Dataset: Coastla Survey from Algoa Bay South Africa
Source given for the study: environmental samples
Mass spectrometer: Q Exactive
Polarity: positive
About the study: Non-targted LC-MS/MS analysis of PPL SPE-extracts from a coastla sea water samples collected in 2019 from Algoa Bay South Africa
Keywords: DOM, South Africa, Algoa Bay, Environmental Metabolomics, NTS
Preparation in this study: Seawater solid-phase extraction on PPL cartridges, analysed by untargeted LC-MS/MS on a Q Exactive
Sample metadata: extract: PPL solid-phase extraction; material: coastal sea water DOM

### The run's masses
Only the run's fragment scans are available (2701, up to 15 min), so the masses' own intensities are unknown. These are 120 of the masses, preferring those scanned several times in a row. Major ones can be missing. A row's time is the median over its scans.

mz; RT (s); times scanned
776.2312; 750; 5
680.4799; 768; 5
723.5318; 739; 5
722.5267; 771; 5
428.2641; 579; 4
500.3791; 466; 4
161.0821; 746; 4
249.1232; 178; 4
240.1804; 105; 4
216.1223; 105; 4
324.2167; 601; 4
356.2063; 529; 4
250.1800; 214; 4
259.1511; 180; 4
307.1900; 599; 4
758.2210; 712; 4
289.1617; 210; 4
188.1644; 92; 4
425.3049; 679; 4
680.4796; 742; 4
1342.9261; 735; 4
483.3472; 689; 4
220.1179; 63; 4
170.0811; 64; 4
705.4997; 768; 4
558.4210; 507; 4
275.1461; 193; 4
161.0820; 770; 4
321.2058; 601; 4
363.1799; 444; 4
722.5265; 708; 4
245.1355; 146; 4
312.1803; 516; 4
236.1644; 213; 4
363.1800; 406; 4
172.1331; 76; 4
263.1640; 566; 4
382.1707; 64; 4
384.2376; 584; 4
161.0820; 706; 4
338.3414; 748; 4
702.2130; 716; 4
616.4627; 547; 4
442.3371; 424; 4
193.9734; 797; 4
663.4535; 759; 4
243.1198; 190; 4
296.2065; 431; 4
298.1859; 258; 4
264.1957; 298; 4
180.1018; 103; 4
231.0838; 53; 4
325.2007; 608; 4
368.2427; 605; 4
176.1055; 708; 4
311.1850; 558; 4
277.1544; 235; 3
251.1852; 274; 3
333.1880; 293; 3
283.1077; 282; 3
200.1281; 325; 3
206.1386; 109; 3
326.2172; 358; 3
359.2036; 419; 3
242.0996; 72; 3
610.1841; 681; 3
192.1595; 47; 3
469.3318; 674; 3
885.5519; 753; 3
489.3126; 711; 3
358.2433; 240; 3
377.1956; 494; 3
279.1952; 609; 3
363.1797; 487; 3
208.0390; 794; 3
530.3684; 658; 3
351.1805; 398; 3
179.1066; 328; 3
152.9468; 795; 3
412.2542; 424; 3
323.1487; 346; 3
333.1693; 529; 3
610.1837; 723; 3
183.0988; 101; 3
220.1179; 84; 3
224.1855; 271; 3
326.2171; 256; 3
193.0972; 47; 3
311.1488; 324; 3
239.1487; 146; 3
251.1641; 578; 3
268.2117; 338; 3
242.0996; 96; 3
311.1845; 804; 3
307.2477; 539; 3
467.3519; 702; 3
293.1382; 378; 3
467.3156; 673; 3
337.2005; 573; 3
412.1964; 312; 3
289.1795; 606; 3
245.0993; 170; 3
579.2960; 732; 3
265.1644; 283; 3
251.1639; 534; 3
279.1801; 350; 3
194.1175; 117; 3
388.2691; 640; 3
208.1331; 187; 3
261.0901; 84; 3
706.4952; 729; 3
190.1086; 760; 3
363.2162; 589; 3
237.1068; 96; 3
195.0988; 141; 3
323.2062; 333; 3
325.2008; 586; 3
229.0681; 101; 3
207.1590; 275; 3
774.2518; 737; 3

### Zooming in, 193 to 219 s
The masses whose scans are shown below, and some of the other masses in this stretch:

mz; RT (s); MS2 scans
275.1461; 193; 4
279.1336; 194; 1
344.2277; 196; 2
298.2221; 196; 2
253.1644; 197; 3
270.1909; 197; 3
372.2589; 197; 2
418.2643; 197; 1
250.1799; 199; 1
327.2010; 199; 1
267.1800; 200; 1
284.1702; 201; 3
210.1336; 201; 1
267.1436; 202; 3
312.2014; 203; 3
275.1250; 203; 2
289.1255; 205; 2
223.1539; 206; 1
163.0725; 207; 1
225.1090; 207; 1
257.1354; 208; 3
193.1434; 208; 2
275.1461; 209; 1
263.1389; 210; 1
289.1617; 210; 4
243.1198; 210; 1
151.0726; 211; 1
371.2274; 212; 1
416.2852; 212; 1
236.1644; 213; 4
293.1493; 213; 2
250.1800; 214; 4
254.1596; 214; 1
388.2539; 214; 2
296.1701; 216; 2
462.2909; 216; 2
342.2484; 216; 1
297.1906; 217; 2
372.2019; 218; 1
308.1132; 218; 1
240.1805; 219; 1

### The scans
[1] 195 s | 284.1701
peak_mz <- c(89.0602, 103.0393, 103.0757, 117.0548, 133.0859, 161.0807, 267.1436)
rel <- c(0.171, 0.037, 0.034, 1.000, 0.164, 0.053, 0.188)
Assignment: Tentatively COC(=O)COCCOCCOCCOCCO (C11H22O7, [M+NH4]+).
Peak formulas, by exact mass: 89.0602: C4H9O2+ (C7H17NO5 lost); 117.0548: C5H9O3+; 267.1436: C11H23O7+ (NH3 lost)
Possible structures for C11H22O7 [M+NH4]+ (probability): COC(=O)COCCOCCOCCOCCO: 0.69; not listed: 0.31

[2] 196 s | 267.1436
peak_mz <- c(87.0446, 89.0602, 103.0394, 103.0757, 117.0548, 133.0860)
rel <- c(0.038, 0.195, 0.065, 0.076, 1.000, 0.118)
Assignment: Comes out with scan 1, and the two masses fit one molecule, C11H22O7, as [M+NH4]+ there and [M+H]+ here. So this ion is probably C11H23O7+.
Peak formulas, by exact mass: 89.0602: C4H9O2+ (C7H14O5 lost); 103.0394: C4H7O3+ (C7H16O4 lost); 103.0757: C5H11O2+ (C6H12O5 lost); 117.0548: C5H9O3+ (C6H14O4 lost)
Possible structures for C11H22O7 [M+H]+ (probability): COC(=O)COCCOCCOCCOCCO: 0.37; not listed: 0.63

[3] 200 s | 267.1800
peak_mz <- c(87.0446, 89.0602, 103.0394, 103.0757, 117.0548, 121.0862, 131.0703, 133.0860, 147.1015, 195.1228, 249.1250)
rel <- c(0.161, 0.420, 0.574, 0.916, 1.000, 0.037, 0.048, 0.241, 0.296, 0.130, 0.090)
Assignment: Likely formula C12H26O6 ([M+H]+, ion C12H27O6+).
Peak formulas, by exact mass: 87.0446: C4H7O2+; 89.0602: C4H9O2+ (C8H18O4 lost); 103.0394: C4H7O3+; 103.0757: C5H11O2+ (C7H16O4 lost); 117.0548: C5H9O3+; 131.0703: C6H11O3+; 147.1015: C7H15O3+ (C5H12O3 lost); 195.1228: C8H19O5+ (C4H8O lost)
Possible structures for C12H26O6 [M+H]+ (probability): 1-[2,3-bis(2-hydroxypropoxy)propoxy]propan-2-ol, CC(O)COCC(COCC(C)O)OCC(C)O: 0.07; 3-[2,3-bis(3-hydroxypropoxy)propoxy]propan-1-ol, OCCCOCC(COCCCO)OCCCO: 0.07; not listed: 0.86

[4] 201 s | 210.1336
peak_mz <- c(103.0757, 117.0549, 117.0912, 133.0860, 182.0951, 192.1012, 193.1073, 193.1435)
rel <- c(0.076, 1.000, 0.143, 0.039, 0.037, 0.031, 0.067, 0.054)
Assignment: Ion formula C8H20NO5+; adduct and structure open.
Peak formulas, by exact mass: 103.0757: C5H11O2+ (C3H9NO3 lost); 117.0549: C5H9O3+; 117.0912: C6H13O2+ (C2H7NO3 lost); 193.1073: C8H17O5+ (NH3 lost)

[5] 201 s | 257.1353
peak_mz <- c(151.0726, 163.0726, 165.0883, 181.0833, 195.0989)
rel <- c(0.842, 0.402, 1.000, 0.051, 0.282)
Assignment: Ion formula probably C9H17N6O3+.
Peak formulas, by exact mass: 163.0726: C6H7N6+; 165.0883: C6H9N6+ (C3H8O3 lost); 181.0833: C6H9N6O+ (C3H8O2 lost); 195.0989: C7H11N6O+ (C2H6O2 lost)
Possible structures for C9H16N6O3 [M+H]+ (probability): COCNc1nc(NCC=O)nc(NCOC)n1: 0.11; N-[4,6-bis(methoxymethylamino)-1,3,5-triazin-2-yl]acetamide, COCNc1nc(NCOC)nc(NC(C)=O)n1: 0.05; not listed: 0.84

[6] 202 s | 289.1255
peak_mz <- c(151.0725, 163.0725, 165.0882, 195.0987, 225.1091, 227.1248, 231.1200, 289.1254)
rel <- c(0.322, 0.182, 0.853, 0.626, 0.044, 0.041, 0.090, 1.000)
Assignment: Comes out with scan 1, and together they fit one molecule, C11H22O7, as [M+NH4]+ there and [M+Na]+ here. The ion is then C11H22NaO7+.
Peak formulas, by exact mass: 151.0725: C7H12NaO2+ (C4H10O5 lost); 165.0882: C8H14NaO2+ (C3H8O5 lost); 195.0987: C9H16NaO3+ (C2H6O4 lost); 225.1091: C10H18NaO4+ (CH2O2 + H2O lost); 227.1248: C10H20NaO4+ (CH2O3 lost); 231.1200: C9H20NaO5+ (C2H2O2 lost); 289.1254: C11H22NaO7+ precursor

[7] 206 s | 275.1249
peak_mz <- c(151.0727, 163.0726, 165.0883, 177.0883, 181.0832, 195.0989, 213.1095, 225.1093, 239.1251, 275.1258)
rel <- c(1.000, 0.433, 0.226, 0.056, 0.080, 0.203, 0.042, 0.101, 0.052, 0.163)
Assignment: Ion formula C14H20NaO4+; adduct and structure open. Another ion of the same compound would help confirm this.
Peak formulas, by exact mass: 151.0727: C7H12NaO2+ (C7H8O2 lost); 163.0726: C8H12NaO2+ (C6H8O2 lost); 165.0883: C8H14NaO2+ (C6H6O2 lost); 177.0883: C9H14NaO2+ (C5H6O2 lost); 181.0832: C8H14NaO3+ (C6H6O lost); 195.0989: C9H16NaO3+ (C5H4O lost); 225.1093: C10H18NaO4+ (C4H2 lost); 275.1258: C14H20NaO4+ precursor

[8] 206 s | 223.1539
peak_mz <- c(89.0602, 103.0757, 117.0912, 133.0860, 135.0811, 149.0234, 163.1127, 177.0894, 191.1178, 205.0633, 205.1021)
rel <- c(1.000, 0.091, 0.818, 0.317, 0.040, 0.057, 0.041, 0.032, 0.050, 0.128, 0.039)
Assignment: Tentatively 3,6,9,12-Tetraoxatetradecan-1-ol, CCOCCOCCOCCOCCO (C10H22O5, [M+H]+).
Peak formulas, by exact mass: 89.0602: C4H9O2+ (C6H14O3 lost); 103.0757: C5H11O2+ (C5H12O3 lost); 117.0912: C6H13O2+ (C4H10O3 lost)
Possible structures for C10H22O5 [M+H]+ (probability): 3,6,9,12-Tetraoxatetradecan-1-ol, CCOCCOCCOCCOCCO: 0.56; not listed: 0.44

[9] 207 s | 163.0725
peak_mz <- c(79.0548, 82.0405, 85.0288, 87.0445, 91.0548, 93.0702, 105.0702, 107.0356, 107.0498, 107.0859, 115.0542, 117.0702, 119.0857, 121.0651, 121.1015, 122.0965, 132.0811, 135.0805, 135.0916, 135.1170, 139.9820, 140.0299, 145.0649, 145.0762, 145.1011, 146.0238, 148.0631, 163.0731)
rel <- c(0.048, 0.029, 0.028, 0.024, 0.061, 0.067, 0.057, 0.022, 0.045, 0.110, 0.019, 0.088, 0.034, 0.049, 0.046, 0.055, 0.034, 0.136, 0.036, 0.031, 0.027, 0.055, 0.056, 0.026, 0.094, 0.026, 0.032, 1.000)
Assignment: Low-mass fragments fit 121.0651 C8H9O+, 107.0859 C8H11+, 107.0356 C4H3N4+, 93.0702 C7H9+, 87.0445 C4H7O2+, 85.0288 C4H5O2+, 82.0405 C3H4N3+.

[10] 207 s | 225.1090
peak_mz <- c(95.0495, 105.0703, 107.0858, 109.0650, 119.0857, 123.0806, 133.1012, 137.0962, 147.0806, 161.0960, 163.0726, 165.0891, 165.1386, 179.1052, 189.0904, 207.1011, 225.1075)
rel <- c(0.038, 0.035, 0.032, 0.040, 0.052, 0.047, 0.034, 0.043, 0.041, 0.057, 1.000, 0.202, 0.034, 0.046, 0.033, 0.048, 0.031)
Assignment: Ion formula probably C10H18NaO4+. The call may need more than this one scan.
Peak formulas, by exact mass: 119.0857: C9H11+; 123.0806: C8H11O+; 137.0962: C9H13O+; 147.0806: C10H11O+; 163.0726: C8H12NaO2+ (C2H6O2 lost); 165.0891: C8H14NaO2+ (C2H4O2 lost); 179.1052: C9H16NaO2+ (CH2O2 lost); 225.1075: C10H18NaO4+ precursor

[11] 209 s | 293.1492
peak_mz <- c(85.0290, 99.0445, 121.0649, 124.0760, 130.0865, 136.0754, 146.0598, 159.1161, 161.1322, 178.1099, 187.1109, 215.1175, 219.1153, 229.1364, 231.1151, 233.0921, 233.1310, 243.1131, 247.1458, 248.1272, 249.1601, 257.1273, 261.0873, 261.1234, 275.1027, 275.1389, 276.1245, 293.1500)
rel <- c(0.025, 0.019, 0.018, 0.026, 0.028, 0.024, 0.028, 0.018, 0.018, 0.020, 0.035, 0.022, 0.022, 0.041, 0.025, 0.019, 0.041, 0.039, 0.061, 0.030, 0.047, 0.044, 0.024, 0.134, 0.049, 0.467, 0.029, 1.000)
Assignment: Ion formula C15H21N2O4+; adduct and structure open.
Peak formulas, by exact mass: 85.0290: C4H5O2+; 99.0445: C5H7O2+ (C10H14N2O2 lost); 124.0760: C7H10NO+ (C8H11NO3 lost); 130.0865: C6H12NO2+ (C9H9NO2 lost); 136.0754: C8H10NO+ (C7H11NO3 lost); 146.0598: C9H8NO+ (C6H13NO3 lost); 187.1109: C13H15O+ (C2H6N2O3 lost); 215.1175: C13H15N2O+ (C2H6O3 lost); 243.1131: C14H15N2O2+; 248.1272: C14H18NO3+ (CH3NO lost); 249.1601: C14H21N2O2+ (CO2 lost); 261.1234: C14H17N2O3+ (CH4O lost); 275.1389: C15H19N2O3+ (H2O lost); 293.1500: C15H21N2O4+ precursor

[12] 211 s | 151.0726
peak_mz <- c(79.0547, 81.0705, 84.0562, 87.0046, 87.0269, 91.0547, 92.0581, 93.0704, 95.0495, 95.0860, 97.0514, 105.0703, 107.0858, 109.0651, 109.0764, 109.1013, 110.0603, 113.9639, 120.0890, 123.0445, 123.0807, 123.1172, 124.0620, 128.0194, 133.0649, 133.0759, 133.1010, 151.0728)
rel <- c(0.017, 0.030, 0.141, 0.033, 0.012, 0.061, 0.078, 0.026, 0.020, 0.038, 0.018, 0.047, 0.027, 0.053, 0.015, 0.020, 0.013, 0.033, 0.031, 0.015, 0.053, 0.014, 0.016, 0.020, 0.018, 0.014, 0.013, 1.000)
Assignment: Ion formula probably C5H7N6+. May be an in-source fragment.

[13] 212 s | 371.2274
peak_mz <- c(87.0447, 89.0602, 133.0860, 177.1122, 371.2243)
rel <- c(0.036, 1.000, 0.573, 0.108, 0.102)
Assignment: Octaethylene glycol, OCCOCCOCCOCCOCCOCCOCCOCCO; C16H34O9, [M+H]+. No standard was run. Likely class: Organooxygen compounds.
Peak formulas, by exact mass: 89.0602: C4H9O2+ (piece *CCOCCO); 177.1122: C8H17O4+ (piece *CCOCCOCCOCCO); 371.2243: C16H35O9+ precursor
Possible structures for C16H34O9 [M+H]+ (probability): Octaethylene glycol, OCCOCCOCCOCCOCCOCCOCCOCCO: 0.92; not listed: 0.08

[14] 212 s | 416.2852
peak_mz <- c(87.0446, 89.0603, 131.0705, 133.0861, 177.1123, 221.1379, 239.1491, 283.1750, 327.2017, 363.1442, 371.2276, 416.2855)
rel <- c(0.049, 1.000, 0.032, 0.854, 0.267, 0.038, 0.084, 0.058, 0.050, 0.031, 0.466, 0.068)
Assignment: Likely formula C18H38O9 ([M+NH4]+, ion C18H42NO9+).
Peak formulas, by exact mass: 87.0446: C4H7O2+; 89.0603: C4H9O2+; 177.1123: C8H17O4+; 239.1491: C10H23O6+ (C8H19NO3 lost); 283.1750: C12H27O7+ (C6H15NO2 lost); 327.2017: C14H31O8+ (C4H11NO lost); 371.2276: C16H35O9+ (C2H7N lost); 416.2855: C18H42NO9+ precursor
Possible structures for C18H38O9 [M+NH4]+ (probability): 3,6,9,12,15,18,21,24-octaoxahexacosan-1-ol, CCOCCOCCOCCOCCOCCOCCOCCOCCO: 0.41; not listed: 0.59

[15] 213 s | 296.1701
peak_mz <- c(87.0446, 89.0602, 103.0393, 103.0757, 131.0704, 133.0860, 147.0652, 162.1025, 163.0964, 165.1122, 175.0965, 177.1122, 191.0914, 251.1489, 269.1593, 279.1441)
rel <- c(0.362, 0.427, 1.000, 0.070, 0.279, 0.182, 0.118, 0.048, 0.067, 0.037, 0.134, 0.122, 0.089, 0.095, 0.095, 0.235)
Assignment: Tentatively 1,4,7,10,13,16-hexaoxacyclooctadecan-2-one, O=C1COCCOCCOCCOCCOCCO1 (C12H22O7, [M+NH4]+).
Peak formulas, by exact mass: 87.0446: C4H7O2+; 89.0602: C4H9O2+; 103.0393: C4H7O3+ (C8H19NO4 lost); 103.0757: C5H11O2+ (C7H15NO5 lost); 131.0704: C6H11O3+ (C6H15NO4 lost); 147.0652: C6H11O4+ (C6H15NO3 lost); 163.0964: C7H15O4+ (C5H11NO3 lost); 175.0965: C8H15O4+ (C4H11NO3 lost); 177.1122: C8H17O4+ (C4H9NO3 lost); 191.0914: C8H15O5+ (C4H11NO2 lost); 251.1489: C11H23O6+ (CH3NO lost); 269.1593: C11H25O7+ (HCN lost); 279.1441: C12H23O7+ (NH3 lost)
Possible structures for C12H22O7 [M+NH4]+ (probability): 1,4,7,10,13,16-hexaoxacyclooctadecan-2-one, O=C1COCCOCCOCCOCCOCCO1: 0.66; not listed: 0.34

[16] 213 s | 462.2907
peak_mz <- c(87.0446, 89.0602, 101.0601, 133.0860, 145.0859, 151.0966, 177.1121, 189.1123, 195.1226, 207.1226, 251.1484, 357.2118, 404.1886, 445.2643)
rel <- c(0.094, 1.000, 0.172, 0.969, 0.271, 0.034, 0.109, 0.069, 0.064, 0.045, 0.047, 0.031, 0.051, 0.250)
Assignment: Likely formula C19H40O11 ([M+NH4]+, ion C19H44NO11+).
Peak formulas, by exact mass: 87.0446: C4H7O2+; 89.0602: C4H9O2+; 101.0601: C5H9O2+; 145.0859: C7H13O3+; 177.1121: C8H17O4+; 189.1123: C9H17O4+; 195.1226: C8H19O5+; 207.1226: C9H19O5+; 251.1484: C11H23O6+; 445.2643: C19H41O11+ (NH3 lost)

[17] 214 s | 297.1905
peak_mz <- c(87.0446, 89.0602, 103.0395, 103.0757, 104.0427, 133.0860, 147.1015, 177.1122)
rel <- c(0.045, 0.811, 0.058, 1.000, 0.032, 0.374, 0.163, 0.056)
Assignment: Likely hexaethylene glycol monomethyl ether, COCCOCCOCCOCCOCCOCCO (C13H28O7, [M+H]+).
Peak formulas, by exact mass: 87.0446: C4H7O2+; 89.0602: C4H9O2+; 103.0395: C4H7O3+; 103.0757: C5H11O2+ (piece *CCOCCOC); 147.1015: C7H15O3+ (piece *CCOCCOCCOC); 177.1122: C8H17O4+ (C5H12O3 lost)
Possible structures for C13H28O7 [M+H]+ (probability): hexaethylene glycol monomethyl ether, COCCOCCOCCOCCOCCOCCO: 0.76; not listed: 0.24

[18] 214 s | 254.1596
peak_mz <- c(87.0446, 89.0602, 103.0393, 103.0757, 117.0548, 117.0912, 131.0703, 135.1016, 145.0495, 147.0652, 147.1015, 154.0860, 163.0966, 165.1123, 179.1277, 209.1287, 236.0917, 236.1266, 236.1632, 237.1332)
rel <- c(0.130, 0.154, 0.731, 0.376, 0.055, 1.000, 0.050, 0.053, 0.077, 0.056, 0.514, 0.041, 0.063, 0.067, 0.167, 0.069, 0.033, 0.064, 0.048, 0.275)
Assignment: Ion formula C10H24NO6+; adduct and structure open.
Peak formulas, by exact mass: 87.0446: C4H7O2+; 89.0602: C4H9O2+ (C6H15NO4 lost); 103.0393: C4H7O3+; 103.0757: C5H11O2+ (C5H13NO4 lost); 117.0548: C5H9O3+; 117.0912: C6H13O2+ (C4H11NO4 lost); 131.0703: C6H11O3+; 135.1016: C6H15O3+ (C4H9NO3 lost); 147.1015: C7H15O3+ (C3H9NO3 lost); 154.0860: C8H12NO2+; 163.0966: C7H15O4+ (C3H9NO2 lost); 165.1123: C7H17O4+ (C3H7NO2 lost); 179.1277: C8H19O4+ (C2H5NO2 lost); 237.1332: C10H21O6+ (NH3 lost)

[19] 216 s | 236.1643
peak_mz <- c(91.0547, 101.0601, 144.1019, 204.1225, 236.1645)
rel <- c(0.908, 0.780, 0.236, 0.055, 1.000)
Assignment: Ion formula C14H22NO2+; adduct and structure open.
Peak formulas, by exact mass: 91.0547: C7H7+ (C7H15NO2 lost); 101.0601: C5H9O2+ (C9H13N lost); 144.1019: C7H14NO2+ (C7H8 lost); 236.1645: C14H22NO2+ precursor
Possible structures (probability): benzyl-(4-methoxy-4-oxobutyl)-dimethylazanium, COC(=O)CCC[N+](C)(C)Cc1ccccc1 as [M]+: 0.24; 5-(1-phenylpropan-2-ylamino)pentanoic acid, CC(Cc1ccccc1)NCCCCC(=O)O as [M+H]+: 0.05; not listed: 0.71

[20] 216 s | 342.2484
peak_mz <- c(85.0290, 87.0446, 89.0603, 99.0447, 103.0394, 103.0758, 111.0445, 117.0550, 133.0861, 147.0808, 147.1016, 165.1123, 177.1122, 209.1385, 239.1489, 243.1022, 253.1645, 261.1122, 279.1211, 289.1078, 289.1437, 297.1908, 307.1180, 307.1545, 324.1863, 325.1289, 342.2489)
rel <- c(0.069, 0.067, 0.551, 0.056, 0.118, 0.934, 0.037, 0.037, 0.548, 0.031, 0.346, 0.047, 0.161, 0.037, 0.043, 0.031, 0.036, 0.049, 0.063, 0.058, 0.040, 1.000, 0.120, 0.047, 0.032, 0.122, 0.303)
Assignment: Reads as magnesium adduct ion (MgC17H36NO4+).

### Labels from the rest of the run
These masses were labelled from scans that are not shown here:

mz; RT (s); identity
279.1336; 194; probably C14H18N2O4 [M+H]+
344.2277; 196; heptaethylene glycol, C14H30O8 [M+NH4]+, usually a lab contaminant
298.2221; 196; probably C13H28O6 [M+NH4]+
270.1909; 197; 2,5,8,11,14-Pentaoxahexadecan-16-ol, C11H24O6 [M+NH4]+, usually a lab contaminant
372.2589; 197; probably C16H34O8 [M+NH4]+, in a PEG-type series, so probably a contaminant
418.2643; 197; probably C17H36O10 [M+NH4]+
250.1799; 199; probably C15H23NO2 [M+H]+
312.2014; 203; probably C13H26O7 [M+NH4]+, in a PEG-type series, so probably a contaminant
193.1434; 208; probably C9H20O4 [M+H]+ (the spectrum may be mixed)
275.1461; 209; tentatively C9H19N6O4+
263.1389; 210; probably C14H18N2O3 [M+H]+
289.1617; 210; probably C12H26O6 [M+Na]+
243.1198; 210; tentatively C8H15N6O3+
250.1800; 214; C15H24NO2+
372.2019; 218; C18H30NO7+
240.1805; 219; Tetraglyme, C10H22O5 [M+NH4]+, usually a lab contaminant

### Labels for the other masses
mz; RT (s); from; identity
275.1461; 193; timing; probably [M+Na]+ of the molecule that gives 270.1909 (2,5,8,11,14-Pentaoxahexadecan-16-ol), usually a lab contaminant
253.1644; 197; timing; probably [M+H]+ of the molecule that gives 270.1909 (2,5,8,11,14-Pentaoxahexadecan-16-ol), usually a lab contaminant
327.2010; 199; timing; probably [M+H]+ of the molecule that gives 344.2277 (heptaethylene glycol), usually a lab contaminant
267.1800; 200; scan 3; probably C12H26O6 [M+H]+
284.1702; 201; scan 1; tentatively COC(=O)COCCOCCOCCOCCO, C11H22O7 [M+NH4]+, usually a lab contaminant
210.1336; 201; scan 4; C8H20NO5+, in a PEG-type series, so probably a contaminant
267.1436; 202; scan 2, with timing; probably [M+H]+ of the molecule that gives 284.1702 (tentatively COC(=O)COCCOCCOCCOCCO), usually a lab contaminant
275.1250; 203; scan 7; probably C14H20NaO4+
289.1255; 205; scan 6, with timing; probably [M+Na]+ of the molecule that gives 284.1702 (tentatively COC(=O)COCCOCCOCCOCCO), usually a lab contaminant
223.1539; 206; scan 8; tentatively 3,6,9,12-Tetraoxatetradecan-1-ol, C10H22O5 [M+H]+, usually a lab contaminant
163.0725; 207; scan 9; unknown
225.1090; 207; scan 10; tentatively C10H18NaO4+
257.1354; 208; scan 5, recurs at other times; tentatively C9H17N6O3+ (perhaps background, or a peak's tail)
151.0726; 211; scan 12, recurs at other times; tentatively C5H7N6+ (perhaps background, or a peak's tail)
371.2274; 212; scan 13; Octaethylene glycol, C16H34O9 [M+H]+, usually a lab contaminant
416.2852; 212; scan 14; probably C18H38O9 [M+NH4]+, in a PEG-type series, so probably a contaminant
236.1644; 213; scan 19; C14H22NO2+
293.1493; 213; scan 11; C15H21N2O4+
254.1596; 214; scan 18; C10H24NO6+, in a PEG-type series, so probably a contaminant
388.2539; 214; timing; probably [M+NH4]+ of the molecule that gives 371.2274 (Octaethylene glycol), usually a lab contaminant
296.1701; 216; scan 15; tentatively 1,4,7,10,13,16-hexaoxacyclooctadecan-2-one, C12H22O7 [M+NH4]+, usually a lab contaminant
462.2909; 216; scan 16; probably C19H40O11 [M+NH4]+
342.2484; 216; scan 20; probably a magnesium adduct ion
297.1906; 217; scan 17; likely hexaethylene glycol monomethyl ether, C13H28O7 [M+H]+, usually a lab contaminant
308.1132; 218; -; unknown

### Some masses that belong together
- At 196 s, 2 masses probably come from one molecule, heptaethylene glycol (C14H30O8), usually a lab contaminant: 344.2277 [M+NH4]+ and 327.2010 [M+H]+.
- At 197 s, 3 masses probably come from one molecule, 2,5,8,11,14-Pentaoxahexadecan-16-ol (C11H24O6), usually a lab contaminant: 270.1909 [M+NH4]+, 253.1644 [M+H]+ and 275.1461 [M+Na]+.
- At 201 s, 3 masses probably come from one molecule, tentatively COC(=O)COCCOCCOCCOCCO (C11H22O7), usually a lab contaminant: 284.1702 [M+NH4]+, 267.1436 [M+H]+ and 289.1255 [M+Na]+.
- At 212 s, 2 masses probably come from one molecule, Octaethylene glycol (C16H34O9), usually a lab contaminant: 371.2274 [M+H]+ and 388.2539 [M+NH4]+.